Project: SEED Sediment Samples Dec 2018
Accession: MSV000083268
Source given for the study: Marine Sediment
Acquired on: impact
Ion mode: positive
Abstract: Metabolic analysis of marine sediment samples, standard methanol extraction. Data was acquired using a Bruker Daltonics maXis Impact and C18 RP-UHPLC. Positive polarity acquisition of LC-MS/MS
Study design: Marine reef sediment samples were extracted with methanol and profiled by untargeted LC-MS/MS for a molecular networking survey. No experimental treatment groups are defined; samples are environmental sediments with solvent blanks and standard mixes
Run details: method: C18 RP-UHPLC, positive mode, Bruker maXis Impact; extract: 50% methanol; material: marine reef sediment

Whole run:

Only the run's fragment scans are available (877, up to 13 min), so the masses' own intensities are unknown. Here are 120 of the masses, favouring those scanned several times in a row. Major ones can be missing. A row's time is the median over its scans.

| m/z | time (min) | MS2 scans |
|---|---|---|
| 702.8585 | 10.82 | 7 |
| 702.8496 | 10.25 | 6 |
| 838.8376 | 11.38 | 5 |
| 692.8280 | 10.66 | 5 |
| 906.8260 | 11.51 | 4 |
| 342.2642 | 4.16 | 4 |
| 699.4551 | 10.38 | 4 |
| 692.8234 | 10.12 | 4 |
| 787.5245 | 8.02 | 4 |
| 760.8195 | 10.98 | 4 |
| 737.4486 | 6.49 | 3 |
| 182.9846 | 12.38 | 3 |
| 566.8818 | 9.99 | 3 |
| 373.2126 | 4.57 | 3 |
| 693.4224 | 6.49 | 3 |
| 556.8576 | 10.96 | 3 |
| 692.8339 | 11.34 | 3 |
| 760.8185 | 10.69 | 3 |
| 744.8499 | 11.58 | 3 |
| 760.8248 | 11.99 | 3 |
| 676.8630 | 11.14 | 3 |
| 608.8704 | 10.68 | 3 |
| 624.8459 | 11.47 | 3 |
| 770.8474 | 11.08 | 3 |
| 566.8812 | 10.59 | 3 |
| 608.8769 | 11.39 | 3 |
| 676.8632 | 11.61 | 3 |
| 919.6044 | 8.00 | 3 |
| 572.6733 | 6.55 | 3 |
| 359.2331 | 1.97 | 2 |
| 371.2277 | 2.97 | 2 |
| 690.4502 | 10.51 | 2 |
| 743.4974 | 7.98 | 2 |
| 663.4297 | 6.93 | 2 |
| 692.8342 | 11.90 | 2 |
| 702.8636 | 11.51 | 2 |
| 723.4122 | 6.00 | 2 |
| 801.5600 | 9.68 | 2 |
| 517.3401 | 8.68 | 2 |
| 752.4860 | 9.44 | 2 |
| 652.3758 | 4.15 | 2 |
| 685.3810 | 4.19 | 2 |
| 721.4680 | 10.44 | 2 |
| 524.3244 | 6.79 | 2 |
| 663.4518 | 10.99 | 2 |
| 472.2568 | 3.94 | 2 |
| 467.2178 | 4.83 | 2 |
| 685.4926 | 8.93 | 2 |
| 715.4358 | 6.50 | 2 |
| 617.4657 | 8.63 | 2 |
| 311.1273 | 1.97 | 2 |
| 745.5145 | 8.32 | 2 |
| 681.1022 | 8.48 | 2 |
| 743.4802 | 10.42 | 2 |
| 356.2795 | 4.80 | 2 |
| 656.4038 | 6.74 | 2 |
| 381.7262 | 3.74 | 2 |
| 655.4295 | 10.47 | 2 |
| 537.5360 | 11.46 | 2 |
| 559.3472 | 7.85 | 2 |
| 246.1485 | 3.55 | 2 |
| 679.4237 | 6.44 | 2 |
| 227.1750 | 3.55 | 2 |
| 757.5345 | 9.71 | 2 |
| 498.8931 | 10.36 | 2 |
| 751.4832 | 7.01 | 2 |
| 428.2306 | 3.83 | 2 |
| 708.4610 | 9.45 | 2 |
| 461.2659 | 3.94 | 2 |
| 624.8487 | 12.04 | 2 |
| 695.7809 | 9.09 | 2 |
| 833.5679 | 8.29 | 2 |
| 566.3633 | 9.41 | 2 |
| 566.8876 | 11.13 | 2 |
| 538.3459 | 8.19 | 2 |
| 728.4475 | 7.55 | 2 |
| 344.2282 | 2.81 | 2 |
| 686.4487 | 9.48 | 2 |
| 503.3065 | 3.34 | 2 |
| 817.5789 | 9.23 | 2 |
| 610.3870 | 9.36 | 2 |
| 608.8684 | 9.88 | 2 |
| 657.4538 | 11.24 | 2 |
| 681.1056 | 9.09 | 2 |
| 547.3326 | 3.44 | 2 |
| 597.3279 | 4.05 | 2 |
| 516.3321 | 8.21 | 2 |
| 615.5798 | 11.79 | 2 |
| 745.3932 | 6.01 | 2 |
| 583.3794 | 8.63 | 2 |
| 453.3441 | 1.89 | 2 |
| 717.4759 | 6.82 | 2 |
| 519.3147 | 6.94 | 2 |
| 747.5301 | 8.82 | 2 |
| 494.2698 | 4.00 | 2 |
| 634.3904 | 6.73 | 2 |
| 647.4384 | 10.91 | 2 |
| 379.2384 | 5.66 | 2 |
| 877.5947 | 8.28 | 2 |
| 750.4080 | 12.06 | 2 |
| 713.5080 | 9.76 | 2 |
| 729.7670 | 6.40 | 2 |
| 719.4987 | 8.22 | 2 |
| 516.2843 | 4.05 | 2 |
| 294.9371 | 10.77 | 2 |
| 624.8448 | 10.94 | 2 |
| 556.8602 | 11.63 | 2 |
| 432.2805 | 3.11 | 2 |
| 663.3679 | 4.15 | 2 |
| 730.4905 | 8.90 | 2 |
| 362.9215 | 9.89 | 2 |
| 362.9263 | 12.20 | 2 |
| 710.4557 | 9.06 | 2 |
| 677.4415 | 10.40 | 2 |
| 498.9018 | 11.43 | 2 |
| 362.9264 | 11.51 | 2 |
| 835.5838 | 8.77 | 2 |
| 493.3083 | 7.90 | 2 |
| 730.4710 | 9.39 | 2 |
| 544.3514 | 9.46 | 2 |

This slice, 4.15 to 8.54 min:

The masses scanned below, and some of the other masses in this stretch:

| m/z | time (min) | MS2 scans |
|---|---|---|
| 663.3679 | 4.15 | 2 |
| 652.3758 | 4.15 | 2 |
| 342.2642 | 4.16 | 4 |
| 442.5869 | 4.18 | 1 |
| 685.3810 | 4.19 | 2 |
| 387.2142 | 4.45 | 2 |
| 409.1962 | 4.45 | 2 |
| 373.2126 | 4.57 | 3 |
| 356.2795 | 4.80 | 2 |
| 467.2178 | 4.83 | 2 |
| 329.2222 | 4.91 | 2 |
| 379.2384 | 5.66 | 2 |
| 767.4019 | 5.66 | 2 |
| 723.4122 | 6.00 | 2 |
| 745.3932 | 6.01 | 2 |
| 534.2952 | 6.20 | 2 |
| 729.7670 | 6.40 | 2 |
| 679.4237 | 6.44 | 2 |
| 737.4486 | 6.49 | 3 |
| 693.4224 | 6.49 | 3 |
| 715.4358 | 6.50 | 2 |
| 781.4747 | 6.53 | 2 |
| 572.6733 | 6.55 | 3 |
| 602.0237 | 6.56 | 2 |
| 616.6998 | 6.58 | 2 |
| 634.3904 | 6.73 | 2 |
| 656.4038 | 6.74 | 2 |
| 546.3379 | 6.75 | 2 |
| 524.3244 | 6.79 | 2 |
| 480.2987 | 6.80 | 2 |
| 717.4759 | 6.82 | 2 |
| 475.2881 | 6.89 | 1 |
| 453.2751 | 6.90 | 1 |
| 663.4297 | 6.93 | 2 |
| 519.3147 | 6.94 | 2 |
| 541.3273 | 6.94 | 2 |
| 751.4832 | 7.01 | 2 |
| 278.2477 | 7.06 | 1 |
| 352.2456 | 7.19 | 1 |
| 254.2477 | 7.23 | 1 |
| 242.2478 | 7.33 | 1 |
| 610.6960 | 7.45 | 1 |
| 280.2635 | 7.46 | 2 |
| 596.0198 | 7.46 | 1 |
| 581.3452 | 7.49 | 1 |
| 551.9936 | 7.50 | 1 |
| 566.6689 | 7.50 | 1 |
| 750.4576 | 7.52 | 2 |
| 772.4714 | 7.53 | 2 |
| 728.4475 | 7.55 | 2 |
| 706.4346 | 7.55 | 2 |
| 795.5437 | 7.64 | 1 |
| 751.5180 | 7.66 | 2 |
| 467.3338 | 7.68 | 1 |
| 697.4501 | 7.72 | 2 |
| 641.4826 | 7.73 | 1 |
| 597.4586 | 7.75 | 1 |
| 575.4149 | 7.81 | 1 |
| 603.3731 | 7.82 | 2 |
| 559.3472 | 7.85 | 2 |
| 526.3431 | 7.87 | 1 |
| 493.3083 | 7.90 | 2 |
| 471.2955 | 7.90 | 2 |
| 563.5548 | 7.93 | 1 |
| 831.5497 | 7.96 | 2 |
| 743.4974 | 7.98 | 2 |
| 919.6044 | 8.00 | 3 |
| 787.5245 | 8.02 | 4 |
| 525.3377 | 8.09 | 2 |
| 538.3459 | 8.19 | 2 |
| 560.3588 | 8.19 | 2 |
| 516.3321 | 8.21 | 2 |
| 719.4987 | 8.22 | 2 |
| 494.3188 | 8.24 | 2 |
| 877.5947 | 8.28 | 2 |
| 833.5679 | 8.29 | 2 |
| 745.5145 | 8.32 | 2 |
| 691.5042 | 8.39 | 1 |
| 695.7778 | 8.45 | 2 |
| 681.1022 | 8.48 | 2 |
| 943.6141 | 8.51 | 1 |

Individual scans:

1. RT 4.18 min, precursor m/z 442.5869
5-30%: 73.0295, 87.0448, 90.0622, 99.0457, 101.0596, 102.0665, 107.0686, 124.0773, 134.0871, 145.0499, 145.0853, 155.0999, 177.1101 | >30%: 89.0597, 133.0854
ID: Small ions: 133.0854 C6H13O3+, 101.0596 C5H9O2+, 89.0597 C4H9O2+. Possible markers: 133.0854 (polyethylene glycol unit), 89.0597 (polyethylene glycol unit). Formula: undetermined. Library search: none.

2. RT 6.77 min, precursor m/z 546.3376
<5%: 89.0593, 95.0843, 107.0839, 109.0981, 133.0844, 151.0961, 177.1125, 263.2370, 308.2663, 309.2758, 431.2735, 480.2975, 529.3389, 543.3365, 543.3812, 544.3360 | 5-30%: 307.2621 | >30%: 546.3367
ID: Small ions: 89.0593 C4H9O2+. Possible markers: 89.0593 (polyethylene glycol unit). Formula: undetermined. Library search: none.

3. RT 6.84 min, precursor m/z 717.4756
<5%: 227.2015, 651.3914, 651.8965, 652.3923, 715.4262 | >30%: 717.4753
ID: Ion formula probably C44H66N2O4P+. A better scan would help confirm this.

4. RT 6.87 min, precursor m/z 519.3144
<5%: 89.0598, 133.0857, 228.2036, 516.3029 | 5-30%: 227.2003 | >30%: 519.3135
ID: Candidate ion formulas, none certain: C30H47O5S+, score 0.49. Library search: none.

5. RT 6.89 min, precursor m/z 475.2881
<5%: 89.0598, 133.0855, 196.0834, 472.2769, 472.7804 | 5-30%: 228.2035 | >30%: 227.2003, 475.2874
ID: Small ions: 133.0855 C6H13O3+, 89.0598 C4H9O2+. Candidate ion formulas, none certain: C28H43O4S+, score 0.20. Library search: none.

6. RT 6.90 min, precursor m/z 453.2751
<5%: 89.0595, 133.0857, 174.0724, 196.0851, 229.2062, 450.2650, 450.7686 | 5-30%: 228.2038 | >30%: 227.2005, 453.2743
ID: [M+H]+ of C27H36N2O4; best candidate, uncertain: Repaglinide, CCOc1cc(CC(=O)NC(CC(C)C)c2ccccc2N2CCCCC2)ccc1C(=O)O. A better scan would help confirm this.
Possible structures for C27H36N2O4 [M+H]+ (probability): Repaglinide, CCOc1cc(CC(=O)NC(CC(C)C)c2ccccc2N2CCCCC2)ccc1C(=O)O: 0.56; not listed: 0.44
Peak formulas, by exact mass: 227.2005 C14H27O2+; 453.2743 precursor

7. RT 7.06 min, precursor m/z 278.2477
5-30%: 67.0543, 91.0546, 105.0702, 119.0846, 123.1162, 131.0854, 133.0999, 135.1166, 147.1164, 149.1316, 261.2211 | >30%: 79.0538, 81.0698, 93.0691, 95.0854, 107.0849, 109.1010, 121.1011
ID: Likely the lipid FA 18:3 amide (C18H31NO, [M+H]+).
Peak formulas, by exact mass: 67.0543 C5H7+; 79.0538 C6H7+; 81.0698 C6H9+; 91.0546 C7H7+; 93.0691 C7H9+; 95.0854 C7H11+; 105.0702 C8H9+; 107.0849 C8H11+; 109.1010 C8H13+; 119.0846 C9H11+; 121.1011 C9H13+; 123.1162 C9H15+; 131.0854 C10H11+; 135.1166 C10H15+; 147.1164 C11H15+; 149.1316 C11H17+; 261.2211 C18H29O+ (NH3 lost)

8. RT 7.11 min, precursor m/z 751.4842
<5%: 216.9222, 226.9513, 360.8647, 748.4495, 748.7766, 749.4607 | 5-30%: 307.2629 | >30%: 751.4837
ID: Ion formula probably C36H72NaO14+. A better scan would help confirm this.

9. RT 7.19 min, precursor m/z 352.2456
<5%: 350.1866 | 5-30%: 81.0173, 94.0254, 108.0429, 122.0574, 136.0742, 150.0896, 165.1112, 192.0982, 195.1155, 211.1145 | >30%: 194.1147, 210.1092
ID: C18H35NNaO4+; most likely C18H35NO4 as [M+Na]+. No structure assigned.
Possible structures for C18H35NO4 [M+Na]+ (probability): CCCCCCCCC1OOC(CCCCCCCC(N)=O)O1 (in silico): 0.19; not listed: 0.81
Peak formulas, by exact mass: 94.0254 C3H5NNaO+; 122.0574 C5H9NNaO+; 150.0896 C7H13NNaO+; 165.1112 C7H17O4+; 194.1147 C9H17NNaO2+; 210.1092 C9H17NNaO3+

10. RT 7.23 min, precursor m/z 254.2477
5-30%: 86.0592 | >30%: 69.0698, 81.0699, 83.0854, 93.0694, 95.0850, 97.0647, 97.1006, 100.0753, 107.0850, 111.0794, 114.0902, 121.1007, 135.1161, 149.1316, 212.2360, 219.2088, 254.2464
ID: C16H32NO+; most likely C16H31NO as [M+H]+. No structure assigned. Likely class: Fatty Acyls.
Peak formulas, by exact mass: 69.0698 C5H9+; 81.0699 C6H9+; 83.0854 C6H11+; 86.0592 C4H8NO+; 93.0694 C7H9+; 95.0850 C7H11+; 97.0647 C6H9O+; 97.1006 C7H13+; 100.0753 C5H10NO+; 107.0850 C8H11+; 111.0794 C7H11O+; 114.0902 C6H12NO+; 121.1007 C9H13+; 135.1161 C10H15+; 254.2464 precursor

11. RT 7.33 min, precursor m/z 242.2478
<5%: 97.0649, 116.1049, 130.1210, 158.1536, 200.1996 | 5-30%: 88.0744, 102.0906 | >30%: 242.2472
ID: C15H32NO+; most likely C15H31NO as [M+H]+. No structure assigned. A better scan would help confirm this.
Possible structures for C15H31NO [M+H]+ (probability): N-heptyloctanamide, CCCCCCCNC(=O)CCCCCCC: 0.29; Pentadecanamide, CCCCCCCCCCCCCCC(N)=O: 0.14; N-tridecylacetamide, CCCCCCCCCCCCCNC(C)=O: 0.11; N-undecylbutanamide, CCCCCCCCCCCNC(=O)CCC: 0.03; not listed: 0.43
Peak formulas, by exact mass: 97.0649 C6H9O+; 102.0906 C5H12NO+; 158.1536 C9H20NO+ (C6H12 lost); 242.2472 precursor

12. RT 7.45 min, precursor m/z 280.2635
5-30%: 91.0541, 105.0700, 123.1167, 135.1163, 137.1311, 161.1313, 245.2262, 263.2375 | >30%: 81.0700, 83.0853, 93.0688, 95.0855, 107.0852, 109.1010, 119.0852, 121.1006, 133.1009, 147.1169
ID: Tentatively the lipid FA 18:2 amide (C18H33NO, [M+H]+).
Peak formulas, by exact mass: 81.0700 C6H9+; 83.0853 C6H11+; 91.0541 C7H7+; 93.0688 C7H9+; 95.0855 C7H11+; 105.0700 C8H9+; 107.0852 C8H11+; 109.1010 C8H13+; 119.0852 C9H11+; 121.1006 C9H13+; 123.1167 C9H15+; 133.1009 C10H13+; 135.1163 C10H15+; 147.1169 C11H15+; 245.2262 C18H29+ (H2O + NH3 lost); 263.2375 C18H31O+ (NH3 lost)

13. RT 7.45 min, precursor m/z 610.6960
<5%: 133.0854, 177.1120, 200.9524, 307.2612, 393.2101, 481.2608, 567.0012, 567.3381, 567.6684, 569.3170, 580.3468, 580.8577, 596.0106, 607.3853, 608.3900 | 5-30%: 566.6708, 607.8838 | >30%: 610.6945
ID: Small ions: 133.0854 C6H13O3+. Possible markers: 133.0854 (polyethylene glycol unit). Formula: undetermined. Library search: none.

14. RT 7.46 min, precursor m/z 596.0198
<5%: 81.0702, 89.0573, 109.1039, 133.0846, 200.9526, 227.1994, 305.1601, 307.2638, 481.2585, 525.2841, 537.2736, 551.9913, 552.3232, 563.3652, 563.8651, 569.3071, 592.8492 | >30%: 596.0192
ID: Small ions: 81.0702 C6H9+. Formula: undetermined. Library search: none.

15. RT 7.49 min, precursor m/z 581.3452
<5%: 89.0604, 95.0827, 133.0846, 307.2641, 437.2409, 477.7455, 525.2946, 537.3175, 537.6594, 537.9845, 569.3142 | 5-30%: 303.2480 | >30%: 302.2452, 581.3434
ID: Ion formula probably C33H54ClO4S+. A better scan would help confirm this.
Peak formulas, by exact mass: 537.3175 C31H50ClO3S+ (C2H4O lost); 581.3434 precursor

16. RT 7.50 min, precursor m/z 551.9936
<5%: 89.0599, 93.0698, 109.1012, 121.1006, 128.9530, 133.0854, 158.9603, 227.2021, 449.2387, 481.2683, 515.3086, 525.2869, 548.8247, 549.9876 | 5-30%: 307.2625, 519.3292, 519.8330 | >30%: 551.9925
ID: Small ions: 133.0854 C6H13O3+, 121.1006 C9H13+, 109.1012 C8H13+, 93.0698 C7H9+, 89.0599 C4H9O2+. Possible markers: 133.0854 (polyethylene glycol unit). Formula: undetermined. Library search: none.

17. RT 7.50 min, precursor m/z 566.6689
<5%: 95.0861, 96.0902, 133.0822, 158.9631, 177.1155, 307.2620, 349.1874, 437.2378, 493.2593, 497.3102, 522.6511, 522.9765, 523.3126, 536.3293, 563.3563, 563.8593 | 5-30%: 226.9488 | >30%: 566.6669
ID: Reads as inorganic or metal-containing ion. A better scan would help confirm this.

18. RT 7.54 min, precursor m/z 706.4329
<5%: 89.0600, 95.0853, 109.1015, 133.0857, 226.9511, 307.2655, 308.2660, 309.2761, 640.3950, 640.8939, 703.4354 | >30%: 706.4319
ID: Small ions: 133.0857 C6H13O3+, 109.1015 C8H13+, 95.0853 C7H11+, 89.0600 C4H9O2+. Possible markers: 133.0857 (polyethylene glycol unit), 89.0600 (polyethylene glycol unit). Formula: undetermined. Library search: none.

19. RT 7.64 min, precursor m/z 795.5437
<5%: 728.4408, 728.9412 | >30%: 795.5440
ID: Ion formula probably C39H80NaO14+. Another ion of the same compound would help confirm this.

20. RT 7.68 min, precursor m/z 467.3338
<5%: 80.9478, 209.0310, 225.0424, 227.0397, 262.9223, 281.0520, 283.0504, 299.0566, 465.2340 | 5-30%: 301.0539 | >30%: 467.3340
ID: Reads as siloxane background ion. A better scan would help confirm this.

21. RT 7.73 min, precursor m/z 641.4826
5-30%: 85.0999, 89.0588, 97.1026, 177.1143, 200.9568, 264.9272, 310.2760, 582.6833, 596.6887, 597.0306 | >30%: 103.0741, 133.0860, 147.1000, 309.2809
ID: Ion formula probably C33H69O11+.

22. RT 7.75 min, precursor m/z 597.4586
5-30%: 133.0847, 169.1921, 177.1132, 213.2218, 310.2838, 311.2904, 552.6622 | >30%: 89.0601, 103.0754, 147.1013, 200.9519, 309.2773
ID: Small ions: 147.1013 C7H15O3+, 103.0754 C5H11O2+, 89.0601 C4H9O2+. Possible markers: 89.0601 (polyethylene glycol unit). Formula: undetermined. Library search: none.

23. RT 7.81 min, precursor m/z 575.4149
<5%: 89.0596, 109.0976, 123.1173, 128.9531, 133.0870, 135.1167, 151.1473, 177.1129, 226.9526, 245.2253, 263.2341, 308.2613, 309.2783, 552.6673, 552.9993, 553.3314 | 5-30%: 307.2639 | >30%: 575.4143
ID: Small ions: 135.1167 C10H15+, 123.1173 C9H15+, 89.0596 C4H9O2+. Possible markers: 89.0596 (polyethylene glycol unit). Formula: undetermined. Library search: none.

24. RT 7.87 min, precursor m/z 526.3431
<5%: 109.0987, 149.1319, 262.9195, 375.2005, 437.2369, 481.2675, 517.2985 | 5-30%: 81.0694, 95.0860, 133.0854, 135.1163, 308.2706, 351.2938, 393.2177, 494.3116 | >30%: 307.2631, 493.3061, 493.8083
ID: Small ions: 135.1163 C10H15+, 133.0854 C6H13O3+, 95.0860 C7H11+, 81.0694 C6H9+. Formula: undetermined. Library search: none.

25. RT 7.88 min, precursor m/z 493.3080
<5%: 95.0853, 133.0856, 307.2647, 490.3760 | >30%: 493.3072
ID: Ion formula probably C30H41N2O4+. A better scan would help confirm this.

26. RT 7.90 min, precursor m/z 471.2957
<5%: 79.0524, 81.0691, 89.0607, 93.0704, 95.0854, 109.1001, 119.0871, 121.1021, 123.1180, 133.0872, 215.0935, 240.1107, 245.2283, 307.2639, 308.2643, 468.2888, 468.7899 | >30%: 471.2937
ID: Ion formula probably C25H43O8+.

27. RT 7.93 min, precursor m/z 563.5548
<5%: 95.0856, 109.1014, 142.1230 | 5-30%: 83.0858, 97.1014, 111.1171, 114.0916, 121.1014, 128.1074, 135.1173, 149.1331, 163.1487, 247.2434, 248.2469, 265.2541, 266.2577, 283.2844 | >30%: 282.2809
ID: The ion at 282.2809 would be the monomer if this is a proton-bound dimer. Small ions: 135.1173 C10H15+, 128.1074 C7H14NO+, 121.1014 C9H13+, 114.0916 C6H12NO+, 111.1171 C8H15+, 97.1014 C7H13+, 83.0858 C6H11+. Formula: undetermined. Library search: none.

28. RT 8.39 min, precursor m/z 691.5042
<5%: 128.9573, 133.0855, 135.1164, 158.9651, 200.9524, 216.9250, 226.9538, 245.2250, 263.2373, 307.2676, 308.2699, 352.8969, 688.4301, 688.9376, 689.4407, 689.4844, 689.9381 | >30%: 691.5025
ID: Small ions: 135.1164 C10H15+, 133.0855 C6H13O3+. Possible markers: 133.0855 (polyethylene glycol unit). Formula: undetermined. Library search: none.

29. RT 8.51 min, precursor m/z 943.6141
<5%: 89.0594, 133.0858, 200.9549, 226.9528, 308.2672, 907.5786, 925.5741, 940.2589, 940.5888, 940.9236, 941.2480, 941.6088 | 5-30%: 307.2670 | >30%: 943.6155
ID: Small ions: 133.0858 C6H13O3+, 89.0594 C4H9O2+. Possible markers: 133.0858 (polyethylene glycol unit), 89.0594 (polyethylene glycol unit). Formula: undetermined. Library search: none.

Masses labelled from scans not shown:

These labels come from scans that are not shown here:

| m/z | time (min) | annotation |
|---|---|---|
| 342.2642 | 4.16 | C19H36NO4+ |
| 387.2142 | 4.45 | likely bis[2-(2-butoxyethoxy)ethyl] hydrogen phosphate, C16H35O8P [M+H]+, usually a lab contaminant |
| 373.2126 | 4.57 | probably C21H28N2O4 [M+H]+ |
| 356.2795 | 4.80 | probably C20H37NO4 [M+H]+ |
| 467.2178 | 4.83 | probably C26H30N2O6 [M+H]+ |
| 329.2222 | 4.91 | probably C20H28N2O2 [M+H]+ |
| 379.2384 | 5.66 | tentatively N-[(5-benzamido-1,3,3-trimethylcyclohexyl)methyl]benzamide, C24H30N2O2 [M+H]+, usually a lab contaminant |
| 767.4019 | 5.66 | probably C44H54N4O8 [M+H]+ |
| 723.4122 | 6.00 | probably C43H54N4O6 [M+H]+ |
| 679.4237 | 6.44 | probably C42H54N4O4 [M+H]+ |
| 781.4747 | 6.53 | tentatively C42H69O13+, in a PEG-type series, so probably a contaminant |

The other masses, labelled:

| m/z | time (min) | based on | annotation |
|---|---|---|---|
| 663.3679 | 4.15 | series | probably an ethoxylated polymer, in a series with steps of C2H4O |
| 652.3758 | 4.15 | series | probably an ethoxylated polymer, in a series with steps of C2H4O |
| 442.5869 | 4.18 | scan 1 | unknown |
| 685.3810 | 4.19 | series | probably an ethoxylated polymer, in a series with steps of C2H4O |
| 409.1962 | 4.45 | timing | probably [M+Na]+ of the molecule that gives 387.2142 (C16H35O8P), usually a lab contaminant |
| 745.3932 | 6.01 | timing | probably [M+Na]+ of the molecule that gives 723.4122 (C43H54N4O6) |
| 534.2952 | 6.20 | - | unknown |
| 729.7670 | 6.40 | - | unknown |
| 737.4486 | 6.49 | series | probably an ethoxylated polymer, in a series with steps of C2H4O |
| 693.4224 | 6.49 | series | probably an ethoxylated polymer, in a series with steps of C2H4O |
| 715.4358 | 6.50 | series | probably an ethoxylated polymer, in a series with steps of C2H4O |
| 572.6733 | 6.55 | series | probably an ethoxylated polymer, in a series with steps of C2H4O |
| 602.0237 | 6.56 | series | probably an ethoxylated polymer, in a series with steps of C2H4O |
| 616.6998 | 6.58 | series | probably an ethoxylated polymer, in a series with steps of C2H4O |
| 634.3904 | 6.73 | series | probably an ethoxylated polymer, in a series with steps of C2H4O |
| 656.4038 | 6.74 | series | probably an ethoxylated polymer, in a series with steps of C2H4O |
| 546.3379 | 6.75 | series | probably an ethoxylated polymer, in a series with steps of C2H4O |
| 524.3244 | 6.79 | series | probably an ethoxylated polymer, in a series with steps of C2H4O |
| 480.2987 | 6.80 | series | probably an ethoxylated polymer, in a series with steps of C2H4O |
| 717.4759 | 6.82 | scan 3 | tentatively C44H66N2O4P+ |
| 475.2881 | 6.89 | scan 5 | unknown |
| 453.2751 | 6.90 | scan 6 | tentatively Repaglinide, C27H36N2O4 [M+H]+ |
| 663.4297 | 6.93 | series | probably an ethoxylated polymer, in a series with steps of C2H4O |
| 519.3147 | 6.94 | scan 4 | unknown |
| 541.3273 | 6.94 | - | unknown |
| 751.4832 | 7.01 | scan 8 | tentatively C36H72NaO14+, in a PEG-type series, so probably a contaminant |
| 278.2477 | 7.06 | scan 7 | likely FA 18:3 amide, C18H31NO [M+H]+ |
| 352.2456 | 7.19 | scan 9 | probably C18H35NO4 [M+Na]+ |
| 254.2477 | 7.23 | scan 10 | probably C16H31NO [M+H]+ |
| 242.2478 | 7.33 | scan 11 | probably C15H31NO [M+H]+ |
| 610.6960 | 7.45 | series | probably an ethoxylated polymer, in a series with steps of C2H4O |
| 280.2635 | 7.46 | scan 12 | tentatively FA 18:2 amide, C18H33NO [M+H]+ |
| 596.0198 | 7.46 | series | probably an ethoxylated polymer, in a series with steps of C2H4O |
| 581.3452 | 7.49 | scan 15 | tentatively C33H54ClO4S+, in a PEG-type series, so probably a contaminant |
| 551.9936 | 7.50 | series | probably an ethoxylated polymer, in a series with steps of C2H4O |
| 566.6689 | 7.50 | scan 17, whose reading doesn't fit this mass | probably an ethoxylated polymer, in a series with steps of C2H4O |
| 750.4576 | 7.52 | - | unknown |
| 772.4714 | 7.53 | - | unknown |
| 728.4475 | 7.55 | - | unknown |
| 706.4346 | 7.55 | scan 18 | unknown |
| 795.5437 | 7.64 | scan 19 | tentatively C39H80NaO14+ |
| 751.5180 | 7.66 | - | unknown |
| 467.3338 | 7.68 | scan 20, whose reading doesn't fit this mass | unknown |
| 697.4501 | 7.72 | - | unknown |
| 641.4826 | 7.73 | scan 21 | tentatively C33H69O11+ |
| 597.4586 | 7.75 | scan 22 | unknown |
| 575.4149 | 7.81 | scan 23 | unknown |
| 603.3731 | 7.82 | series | probably an ethoxylated polymer, in a series with steps of C2H4O |
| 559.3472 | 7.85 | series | probably an ethoxylated polymer, in a series with steps of C2H4O |
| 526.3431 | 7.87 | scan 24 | unknown |
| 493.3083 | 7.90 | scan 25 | tentatively C30H41N2O4+ |
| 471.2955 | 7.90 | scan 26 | tentatively C25H43O8+, in a PEG-type series, so probably a contaminant |
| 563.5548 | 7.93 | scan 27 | unknown |
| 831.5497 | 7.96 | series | probably an ethoxylated polymer, in a series with steps of C2H4O |
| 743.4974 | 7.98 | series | probably an ethoxylated polymer, in a series with steps of C2H4O |
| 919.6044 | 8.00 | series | probably an ethoxylated polymer, in a series with steps of C2H4O |
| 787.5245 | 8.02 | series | probably an ethoxylated polymer, in a series with steps of C2H4O |
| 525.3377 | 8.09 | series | probably an ethoxylated polymer, in a series with steps of C2H4O |
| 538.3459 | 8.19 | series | probably an ethoxylated polymer, in a series with steps of C2H4O |
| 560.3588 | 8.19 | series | probably an ethoxylated polymer, in a series with steps of C2H4O |
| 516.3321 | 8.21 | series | probably an ethoxylated polymer, in a series with steps of C2H4O |
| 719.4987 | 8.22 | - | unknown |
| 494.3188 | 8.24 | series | probably an ethoxylated polymer, in a series with steps of C2H4O |
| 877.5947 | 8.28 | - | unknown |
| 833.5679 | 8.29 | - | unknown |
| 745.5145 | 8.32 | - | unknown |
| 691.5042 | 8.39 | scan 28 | unknown |
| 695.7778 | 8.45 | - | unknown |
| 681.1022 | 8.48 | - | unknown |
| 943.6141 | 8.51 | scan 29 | unknown |

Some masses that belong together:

- At 4.45 min, 2 masses probably come from one molecule, likely bis[2-(2-butoxyethoxy)ethyl] hydrogen phosphate (C16H35O8P), usually a lab contaminant: 387.2142 [M+H]+ and 409.1962 [M+Na]+.
- At 6.00 min, 2 masses probably come from one molecule, C43H54N4O6: 723.4122 [M+H]+ and 745.3932 [M+Na]+.